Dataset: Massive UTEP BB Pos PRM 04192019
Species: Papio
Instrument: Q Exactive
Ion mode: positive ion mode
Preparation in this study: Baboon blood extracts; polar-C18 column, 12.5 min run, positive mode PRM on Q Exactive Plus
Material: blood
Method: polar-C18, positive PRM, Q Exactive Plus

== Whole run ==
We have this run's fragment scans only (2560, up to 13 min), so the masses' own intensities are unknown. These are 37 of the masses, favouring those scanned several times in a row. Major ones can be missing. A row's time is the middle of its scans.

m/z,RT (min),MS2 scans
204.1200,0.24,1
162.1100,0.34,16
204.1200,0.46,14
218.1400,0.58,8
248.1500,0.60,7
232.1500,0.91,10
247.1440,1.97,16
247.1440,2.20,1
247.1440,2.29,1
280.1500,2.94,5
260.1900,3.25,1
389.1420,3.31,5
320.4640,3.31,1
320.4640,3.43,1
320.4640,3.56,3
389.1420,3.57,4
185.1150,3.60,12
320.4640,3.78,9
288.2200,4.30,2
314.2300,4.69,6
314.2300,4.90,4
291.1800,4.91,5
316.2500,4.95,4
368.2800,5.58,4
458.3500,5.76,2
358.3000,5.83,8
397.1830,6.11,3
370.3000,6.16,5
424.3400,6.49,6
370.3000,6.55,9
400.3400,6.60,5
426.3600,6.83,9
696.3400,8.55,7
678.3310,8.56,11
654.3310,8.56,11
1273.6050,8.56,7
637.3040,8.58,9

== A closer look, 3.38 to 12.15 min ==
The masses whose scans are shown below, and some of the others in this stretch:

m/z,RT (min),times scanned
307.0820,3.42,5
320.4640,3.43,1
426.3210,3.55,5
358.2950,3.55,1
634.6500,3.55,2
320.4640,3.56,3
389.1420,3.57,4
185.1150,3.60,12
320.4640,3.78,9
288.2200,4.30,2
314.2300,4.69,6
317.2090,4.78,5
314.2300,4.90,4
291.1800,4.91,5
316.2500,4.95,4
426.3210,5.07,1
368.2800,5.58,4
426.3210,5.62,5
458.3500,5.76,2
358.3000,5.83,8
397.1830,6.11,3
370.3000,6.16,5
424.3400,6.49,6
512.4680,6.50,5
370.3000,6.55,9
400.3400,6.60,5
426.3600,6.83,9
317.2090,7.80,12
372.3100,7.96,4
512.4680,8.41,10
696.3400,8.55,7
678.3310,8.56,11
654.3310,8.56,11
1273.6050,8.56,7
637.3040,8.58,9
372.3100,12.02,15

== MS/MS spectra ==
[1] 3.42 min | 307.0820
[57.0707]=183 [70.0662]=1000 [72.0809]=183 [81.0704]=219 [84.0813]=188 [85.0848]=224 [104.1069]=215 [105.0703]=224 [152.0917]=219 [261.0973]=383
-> Small ions: 105.0703 C8H9+, 104.1069 C5H14NO+, 84.0813 C5H10N+, 81.0704 C6H9+, 72.0809 C4H10N+, 70.0662 C4H8N+, 57.0707 C4H9+. Possible markers: 104.1069 (choline), 84.0813 (lysine or pipecolate immonium), 70.0662 (proline immonium).

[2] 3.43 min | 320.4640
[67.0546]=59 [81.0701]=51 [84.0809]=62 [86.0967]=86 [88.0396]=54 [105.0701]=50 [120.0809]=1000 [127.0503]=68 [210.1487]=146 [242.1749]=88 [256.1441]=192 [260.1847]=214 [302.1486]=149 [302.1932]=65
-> Small ions: 120.0809 C8H10N+, 105.0701 C8H9+, 88.0396 C3H6NO2+, 86.0967 C5H12N+, 84.0809 C5H10N+, 81.0701 C6H9+, 67.0546 C5H7+. Possible markers: 120.0809 (phenylalanine immonium).

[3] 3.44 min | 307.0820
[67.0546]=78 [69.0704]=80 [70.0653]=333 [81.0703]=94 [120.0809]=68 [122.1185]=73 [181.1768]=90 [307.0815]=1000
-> Small ions: 120.0809 C8H10N+, 81.0703 C6H9+, 70.0653 C4H8N+, 69.0704 C5H9+, 67.0546 C5H7+. Possible markers: 120.0809 (phenylalanine immonium), 70.0653 (proline immonium). Formula candidates: C16H11N4O3+ 0.18.

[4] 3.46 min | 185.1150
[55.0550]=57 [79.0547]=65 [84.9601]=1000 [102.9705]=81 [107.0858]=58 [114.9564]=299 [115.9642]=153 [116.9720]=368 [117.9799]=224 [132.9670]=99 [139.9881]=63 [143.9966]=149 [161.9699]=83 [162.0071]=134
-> Likely inorganic or metal-containing ion. (p = 0.80)

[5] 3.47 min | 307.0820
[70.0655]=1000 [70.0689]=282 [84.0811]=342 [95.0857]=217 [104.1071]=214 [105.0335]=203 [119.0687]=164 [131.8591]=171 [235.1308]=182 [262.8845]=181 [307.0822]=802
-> Small ions: 104.1071 C5H14NO+, 95.0857 C7H11+, 84.0811 C5H10N+, 70.0655 C4H8N+. Possible markers: 104.1071 (choline), 84.0811 (lysine or pipecolate immonium), 70.0655 (proline immonium).

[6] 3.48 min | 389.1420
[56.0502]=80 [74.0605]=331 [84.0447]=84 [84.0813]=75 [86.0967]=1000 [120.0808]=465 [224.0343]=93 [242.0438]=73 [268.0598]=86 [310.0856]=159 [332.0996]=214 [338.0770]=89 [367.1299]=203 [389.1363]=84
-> Small ions: 86.0967 C5H12N+, 84.0813 C5H10N+, 84.0447 C4H6NO+, 74.0605 C3H8NO+, 56.0502 C3H6N+. Possible markers: 86.0967 (leucine or isoleucine immonium).

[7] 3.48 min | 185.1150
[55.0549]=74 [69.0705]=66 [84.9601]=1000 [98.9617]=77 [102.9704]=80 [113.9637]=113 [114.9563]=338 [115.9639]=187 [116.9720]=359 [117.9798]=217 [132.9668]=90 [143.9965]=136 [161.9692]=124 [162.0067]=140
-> Likely inorganic or metal-containing ion. A better scan would help confirm this. (p = 0.78)

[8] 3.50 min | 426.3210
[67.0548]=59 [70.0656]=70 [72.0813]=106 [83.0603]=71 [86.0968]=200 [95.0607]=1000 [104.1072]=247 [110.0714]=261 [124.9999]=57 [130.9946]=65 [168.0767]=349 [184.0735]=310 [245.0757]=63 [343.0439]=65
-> Small ions: 104.1072 C5H14NO+, 95.0607 C5H7N2+, 86.0968 C5H12N+, 72.0813 C4H10N+, 70.0656 C4H8N+, 67.0548 C5H7+. Possible markers: 104.1072 (choline).

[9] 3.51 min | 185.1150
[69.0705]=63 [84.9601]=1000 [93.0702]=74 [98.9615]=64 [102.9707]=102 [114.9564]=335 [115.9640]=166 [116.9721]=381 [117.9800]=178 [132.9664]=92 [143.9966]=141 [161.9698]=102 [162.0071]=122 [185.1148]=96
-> Likely inorganic or metal-containing ion. A better scan would help confirm this. (p = 0.78)

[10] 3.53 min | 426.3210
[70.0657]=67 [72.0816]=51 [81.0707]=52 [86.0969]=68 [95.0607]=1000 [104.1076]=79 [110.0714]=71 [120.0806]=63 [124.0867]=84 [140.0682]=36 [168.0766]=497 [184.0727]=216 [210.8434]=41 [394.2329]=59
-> Small ions: 104.1076 C5H14NO+, 95.0607 C5H7N2+, 86.0969 C5H12N+, 81.0707 C6H9+, 72.0816 C4H10N+, 70.0657 C4H8N+.

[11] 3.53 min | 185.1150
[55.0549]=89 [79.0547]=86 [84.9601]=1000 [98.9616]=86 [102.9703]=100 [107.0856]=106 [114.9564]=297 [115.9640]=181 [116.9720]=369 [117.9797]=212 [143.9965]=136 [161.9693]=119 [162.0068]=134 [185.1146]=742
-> Likely inorganic or metal-containing ion. A better scan would help confirm this. (p = 0.78)

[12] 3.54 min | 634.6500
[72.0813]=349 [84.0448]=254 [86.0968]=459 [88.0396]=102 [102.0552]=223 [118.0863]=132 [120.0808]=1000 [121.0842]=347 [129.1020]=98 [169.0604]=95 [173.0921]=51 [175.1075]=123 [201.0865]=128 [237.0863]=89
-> Small ions: 118.0863 C5H12NO2+, 102.0552 C4H8NO2+, 88.0396 C3H6NO2+, 86.0968 C5H12N+, 84.0448 C4H6NO+, 72.0813 C4H10N+. Possible markers: 86.0968 (leucine or isoleucine immonium), 84.0448 (glutamate or glutamine fragment). Formula candidates: C42H84NO2+ 0.49.

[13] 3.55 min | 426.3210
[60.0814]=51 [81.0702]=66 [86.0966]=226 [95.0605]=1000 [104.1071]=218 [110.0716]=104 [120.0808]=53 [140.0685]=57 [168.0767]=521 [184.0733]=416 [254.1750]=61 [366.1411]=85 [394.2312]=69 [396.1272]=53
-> Small ions: 104.1071 C5H14NO+, 95.0605 C5H7N2+, 86.0966 C5H12N+, 81.0702 C6H9+, 60.0814 C3H10N+. Possible markers: 104.1071 (choline).

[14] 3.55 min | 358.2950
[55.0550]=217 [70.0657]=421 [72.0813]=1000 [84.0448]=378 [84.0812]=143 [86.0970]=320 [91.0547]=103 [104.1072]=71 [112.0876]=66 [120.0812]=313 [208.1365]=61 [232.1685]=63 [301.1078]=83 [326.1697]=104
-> Best ion formula, uncertain: C20H40NO4+. (p = 0.61).
Annotated peaks:
55.0550 C4H7+
70.0657 C4H8N+
72.0813 C4H10N+
84.0448 C4H6NO+
84.0812 C5H10N+
86.0970 C5H12N+
91.0547 C7H7+
104.1072 C5H14NO+
120.0812 C8H10N+

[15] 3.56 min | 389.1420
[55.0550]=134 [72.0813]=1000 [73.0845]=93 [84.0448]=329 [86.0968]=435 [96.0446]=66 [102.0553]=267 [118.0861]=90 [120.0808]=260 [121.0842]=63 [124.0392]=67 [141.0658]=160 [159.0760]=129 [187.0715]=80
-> Small ions: 118.0861 C5H12NO2+, 102.0553 C4H8NO2+, 86.0968 C5H12N+, 84.0448 C4H6NO+, 72.0813 C4H10N+, 55.0550 C4H7+. Possible markers: 84.0448 (glutamate or glutamine fragment).

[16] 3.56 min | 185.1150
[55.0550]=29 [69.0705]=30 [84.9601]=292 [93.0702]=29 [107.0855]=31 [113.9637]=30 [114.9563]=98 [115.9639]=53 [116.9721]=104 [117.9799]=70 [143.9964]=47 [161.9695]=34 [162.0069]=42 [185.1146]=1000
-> Likely inorganic or metal-containing ion. A better scan would help confirm this. (p = 0.78)

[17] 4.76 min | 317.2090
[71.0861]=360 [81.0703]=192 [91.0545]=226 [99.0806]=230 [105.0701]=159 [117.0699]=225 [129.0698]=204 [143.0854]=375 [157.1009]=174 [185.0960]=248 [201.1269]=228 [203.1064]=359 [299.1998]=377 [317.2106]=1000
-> Composition C20H29O3+; not identified further. (p = 1.00).
Annotated peaks:
71.0861 C5H11+
81.0703 C6H9+
91.0545 C7H7+
99.0806 C6H11O+
105.0701 C8H9+
117.0699 C9H9+
129.0698 C10H9+
143.0854 C11H11+
157.1009 C12H13+
185.0960 C13H13O+
201.1269 C14H17O+
203.1064 C13H15O2+
299.1998 C20H27O2+ (H2O lost)
317.2106 C20H29O3+ (precursor)

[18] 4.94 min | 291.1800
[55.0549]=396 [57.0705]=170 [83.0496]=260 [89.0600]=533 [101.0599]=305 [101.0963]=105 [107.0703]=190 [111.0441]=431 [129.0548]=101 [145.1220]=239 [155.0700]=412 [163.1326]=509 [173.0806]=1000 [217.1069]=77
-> Ion C14H27O6+, likely [M+H]+ of C14H26O6; structure open. (p = 1.00).
Chance of each structure for C14H26O6 [M+H]+:
6-[2-(2-butoxyethoxy)ethoxy]-6-oxohexanoic acid, CCCCOCCOCCOC(=O)CCCCC(=O)O, p=0.46
other, p=0.54
Annotated peaks:
55.0549 C4H7+
57.0705 C4H9+
83.0496 C5H7O+
89.0600 C4H9O2+
101.0599 C5H9O2+
101.0963 C6H13O+
107.0703 C4H11O3+
111.0441 C6H7O2+
129.0548 C6H9O3+
145.1220 C8H17O2+
155.0700 C8H11O3+
163.1326 C8H19O3+
173.0806 C8H13O4+
217.1069 C10H17O5+ (C4H10O lost)

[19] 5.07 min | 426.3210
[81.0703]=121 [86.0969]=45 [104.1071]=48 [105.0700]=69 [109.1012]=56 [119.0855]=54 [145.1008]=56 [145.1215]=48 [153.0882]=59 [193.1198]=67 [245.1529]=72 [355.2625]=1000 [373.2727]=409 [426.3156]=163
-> C24H40O5, [M+NH4]+: cholic acid or an isomer (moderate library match). CC(CCC(=O)O)C1CCC2C3C(O)CC4CC(O)CCC4(C)C3CC(O)C12C.
Annotated peaks:
81.0703 C6H9+
105.0700 C8H9+
109.1012 C8H13+
119.0855 C9H11+
145.1008 C11H13+
355.2625 C24H35O2+
373.2727 C24H37O3+ (2 H2O + NH3 lost)

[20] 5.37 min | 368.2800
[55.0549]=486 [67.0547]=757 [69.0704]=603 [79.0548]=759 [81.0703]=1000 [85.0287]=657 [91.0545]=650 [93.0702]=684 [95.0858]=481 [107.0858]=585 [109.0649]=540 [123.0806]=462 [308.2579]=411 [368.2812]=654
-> Composition C21H38NO4+; not identified further. (p = 0.99).
Annotated peaks:
55.0549 C4H7+
67.0547 C5H7+
69.0704 C5H9+
79.0548 C6H7+
81.0703 C6H9+
85.0287 C4H5O2+
91.0545 C7H7+
93.0702 C7H9+
95.0858 C7H11+
107.0858 C8H11+
109.0649 C7H9O+
123.0806 C8H11O+
308.2579 C19H34NO2+ (C2H4O2 lost)
368.2812 C21H38NO4+ (precursor)

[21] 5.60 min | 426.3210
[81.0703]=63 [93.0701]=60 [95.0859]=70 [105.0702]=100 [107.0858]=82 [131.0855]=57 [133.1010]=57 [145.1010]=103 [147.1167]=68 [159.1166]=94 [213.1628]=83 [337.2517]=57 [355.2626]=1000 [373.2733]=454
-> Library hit: cholic acid; C24H40O5; [M+NH4]+; C1CC(C(C)CCC(=O)O)C2(C)C(O)CC3C(C(O)CC4CC(O)CCC43C)C12.
Annotated peaks:
81.0703 C6H9+
93.0701 C7H9+
95.0859 C7H11+
105.0702 C8H9+
107.0858 C8H11+
131.0855 C10H11+
133.1010 C10H13+
145.1010 C11H13+
147.1167 C11H15+
159.1166 C12H15+
213.1628 C16H21+
337.2517 C24H33O+
355.2626 C24H35O2+
373.2733 C24H37O3+ (2 H2O + NH3 lost)

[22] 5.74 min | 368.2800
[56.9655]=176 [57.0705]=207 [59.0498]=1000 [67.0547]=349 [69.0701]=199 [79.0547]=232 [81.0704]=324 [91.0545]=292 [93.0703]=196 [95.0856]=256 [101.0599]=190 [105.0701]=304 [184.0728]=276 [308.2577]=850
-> Composition C21H38NO4+; not identified further. (p = 0.99).
Annotated peaks:
57.0705 C4H9+
59.0498 C3H7O+
67.0547 C5H7+
69.0701 C5H9+
79.0547 C6H7+
81.0704 C6H9+
91.0545 C7H7+
93.0703 C7H9+
95.0856 C7H11+
101.0599 C5H9O2+
105.0701 C8H9+
308.2577 C19H34NO2+ (C2H4O2 lost)

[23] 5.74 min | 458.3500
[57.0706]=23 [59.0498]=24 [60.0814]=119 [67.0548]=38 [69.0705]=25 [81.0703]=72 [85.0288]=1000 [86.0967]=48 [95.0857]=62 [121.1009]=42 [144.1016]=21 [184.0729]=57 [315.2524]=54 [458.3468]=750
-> Fragments are those of a acylcarnitine. Mass fits CAR 18:1;O2, C25H47NO6, as [M+H]+.
Annotated peaks:
60.0814 C3H10N+
81.0703 C6H9+
85.0288 C4H5O2+
86.0967 C5H12N+
95.0857 C7H11+
121.1009 C9H13+
315.2524 C18H35O4+
458.3468 C25H48NO6+ (precursor)

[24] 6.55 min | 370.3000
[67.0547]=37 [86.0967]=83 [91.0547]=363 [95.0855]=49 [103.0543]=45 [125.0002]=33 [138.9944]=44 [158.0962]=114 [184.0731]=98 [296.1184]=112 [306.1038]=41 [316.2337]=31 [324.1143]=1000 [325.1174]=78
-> Small ions: 91.0547 C7H7+, 86.0967 C5H12N+. Possible markers: 91.0547 (benzyl or tropylium).

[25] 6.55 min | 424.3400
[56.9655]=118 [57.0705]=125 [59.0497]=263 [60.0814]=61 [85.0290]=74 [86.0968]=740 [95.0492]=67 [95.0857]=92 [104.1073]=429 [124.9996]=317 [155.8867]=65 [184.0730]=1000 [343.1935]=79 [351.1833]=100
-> Small ions: 104.1073 C5H14NO+, 95.0857 C7H11+, 86.0968 C5H12N+, 85.0290 C4H5O2+, 60.0814 C3H10N+, 59.0497 C3H7O+, 57.0705 C4H9+. Possible markers: 104.1073 (choline).

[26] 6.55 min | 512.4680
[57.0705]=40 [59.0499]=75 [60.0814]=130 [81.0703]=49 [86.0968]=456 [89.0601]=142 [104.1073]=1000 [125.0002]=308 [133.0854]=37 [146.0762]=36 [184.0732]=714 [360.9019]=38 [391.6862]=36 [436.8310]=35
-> Small ions: 104.1073 C5H14NO+, 89.0601 C4H9O2+, 86.0968 C5H12N+, 60.0814 C3H10N+, 59.0499 C3H7O+. Possible markers: 104.1073 (choline).

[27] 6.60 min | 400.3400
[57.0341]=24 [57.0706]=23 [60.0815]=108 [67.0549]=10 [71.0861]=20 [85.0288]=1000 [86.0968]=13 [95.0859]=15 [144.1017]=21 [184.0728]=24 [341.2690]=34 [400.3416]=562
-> Composition C23H46NO4+; not identified further. (p = 1.00).
Annotated peaks:
60.0815 C3H10N+
85.0288 C4H5O2+
400.3416 C23H46NO4+ (precursor)

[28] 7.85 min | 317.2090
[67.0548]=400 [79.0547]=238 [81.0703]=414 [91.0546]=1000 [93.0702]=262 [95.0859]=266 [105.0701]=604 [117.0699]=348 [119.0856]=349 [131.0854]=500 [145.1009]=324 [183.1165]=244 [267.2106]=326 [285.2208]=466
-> Best ion formula, uncertain: C20H29O3+. (p = 0.81).
Annotated peaks:
67.0548 C5H7+
79.0547 C6H7+
81.0703 C6H9+
91.0546 C7H7+
93.0702 C7H9+
95.0859 C7H11+
105.0701 C8H9+
117.0699 C9H9+
119.0856 C9H11+
131.0854 C10H11+
145.1009 C11H13+
183.1165 C14H15+

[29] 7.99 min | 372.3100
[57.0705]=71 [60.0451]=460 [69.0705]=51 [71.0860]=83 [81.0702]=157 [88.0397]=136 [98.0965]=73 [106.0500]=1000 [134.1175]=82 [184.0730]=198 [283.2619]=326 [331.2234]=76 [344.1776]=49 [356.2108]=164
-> Composition C21H42NO4+; not identified further. (p = 1.00).
Annotated peaks:
57.0705 C4H9+
60.0451 C2H6NO+
69.0705 C5H9+
71.0860 C5H11+
81.0702 C6H9+
88.0397 C3H6NO2+
98.0965 C6H12N+
106.0500 C3H8NO3+
134.1175 C6H16NO2+
283.2619 C18H35O2+ (C3H7NO2 lost)

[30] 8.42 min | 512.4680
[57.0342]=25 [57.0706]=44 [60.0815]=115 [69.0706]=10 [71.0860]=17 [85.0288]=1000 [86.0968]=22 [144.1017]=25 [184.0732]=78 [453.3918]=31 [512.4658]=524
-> Level 3: CAR 24:0 | C31H61NO4 | [M+H]+. Branching and the place of the chain on the backbone are not determined.
Annotated peaks:
57.0706 C4H9+
60.0815 C3H10N+
85.0288 C4H5O2+
512.4658 C31H62NO4+ (precursor)

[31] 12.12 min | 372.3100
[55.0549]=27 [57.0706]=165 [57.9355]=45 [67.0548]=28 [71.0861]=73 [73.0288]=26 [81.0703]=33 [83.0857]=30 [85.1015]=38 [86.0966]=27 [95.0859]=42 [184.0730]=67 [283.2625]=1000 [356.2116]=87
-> Composition C21H42NO4+; not identified further. (p = 0.98).
Annotated peaks:
57.0706 C4H9+
71.0861 C5H11+
95.0859 C7H11+
283.2625 C18H35O2+ (C3H7NO2 lost)

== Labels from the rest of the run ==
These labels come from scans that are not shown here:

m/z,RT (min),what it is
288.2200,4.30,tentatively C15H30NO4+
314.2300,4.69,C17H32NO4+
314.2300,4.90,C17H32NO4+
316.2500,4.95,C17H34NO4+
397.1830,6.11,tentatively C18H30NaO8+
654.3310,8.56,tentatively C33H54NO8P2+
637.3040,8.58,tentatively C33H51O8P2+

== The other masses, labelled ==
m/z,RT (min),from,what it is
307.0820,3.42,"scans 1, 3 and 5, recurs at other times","unlabelled (perhaps background, or a peak's tail)"
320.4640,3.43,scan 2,unlabelled
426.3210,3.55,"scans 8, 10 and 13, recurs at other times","unlabelled (perhaps background, or a peak's tail)"
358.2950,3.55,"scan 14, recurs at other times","tentatively C20H40NO4+ (perhaps background, or a peak's tail)"
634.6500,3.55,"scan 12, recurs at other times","unlabelled (perhaps background, or a peak's tail)"
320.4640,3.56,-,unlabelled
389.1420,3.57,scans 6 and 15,unlabelled
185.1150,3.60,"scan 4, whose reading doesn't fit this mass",unlabelled
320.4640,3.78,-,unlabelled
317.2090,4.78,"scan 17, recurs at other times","C20H29O3+ (perhaps background, or a peak's tail)"
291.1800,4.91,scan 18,probably C14H26O6 [M+H]+
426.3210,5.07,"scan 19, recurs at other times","tentatively cholic acid or an isomer, C24H40O5 [M+NH4]+ (perhaps background, or a peak's tail)"
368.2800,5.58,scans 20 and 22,C21H38NO4+
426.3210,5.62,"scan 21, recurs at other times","putatively cholic acid, C24H40O5 [M+NH4]+ (perhaps background, or a peak's tail)"
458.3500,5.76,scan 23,"CAR 18:1;O2, C25H47NO6 [M+H]+"
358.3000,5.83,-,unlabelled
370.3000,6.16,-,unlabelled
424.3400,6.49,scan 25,unlabelled
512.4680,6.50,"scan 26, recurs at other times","unlabelled (perhaps background, or a peak's tail)"
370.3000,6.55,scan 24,unlabelled
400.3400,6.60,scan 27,C23H46NO4+
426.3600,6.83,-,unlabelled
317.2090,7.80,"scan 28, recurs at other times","tentatively C20H29O3+ (perhaps background, or a peak's tail)"
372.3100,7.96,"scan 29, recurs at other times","C21H42NO4+ (perhaps background, or a peak's tail)"
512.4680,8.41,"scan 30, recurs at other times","CAR 24:0, C31H61NO4 [M+H]+ (perhaps background, or a peak's tail)"
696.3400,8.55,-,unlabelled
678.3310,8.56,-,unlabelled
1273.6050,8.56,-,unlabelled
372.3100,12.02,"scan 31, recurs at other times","C21H42NO4+ (perhaps background, or a peak's tail)"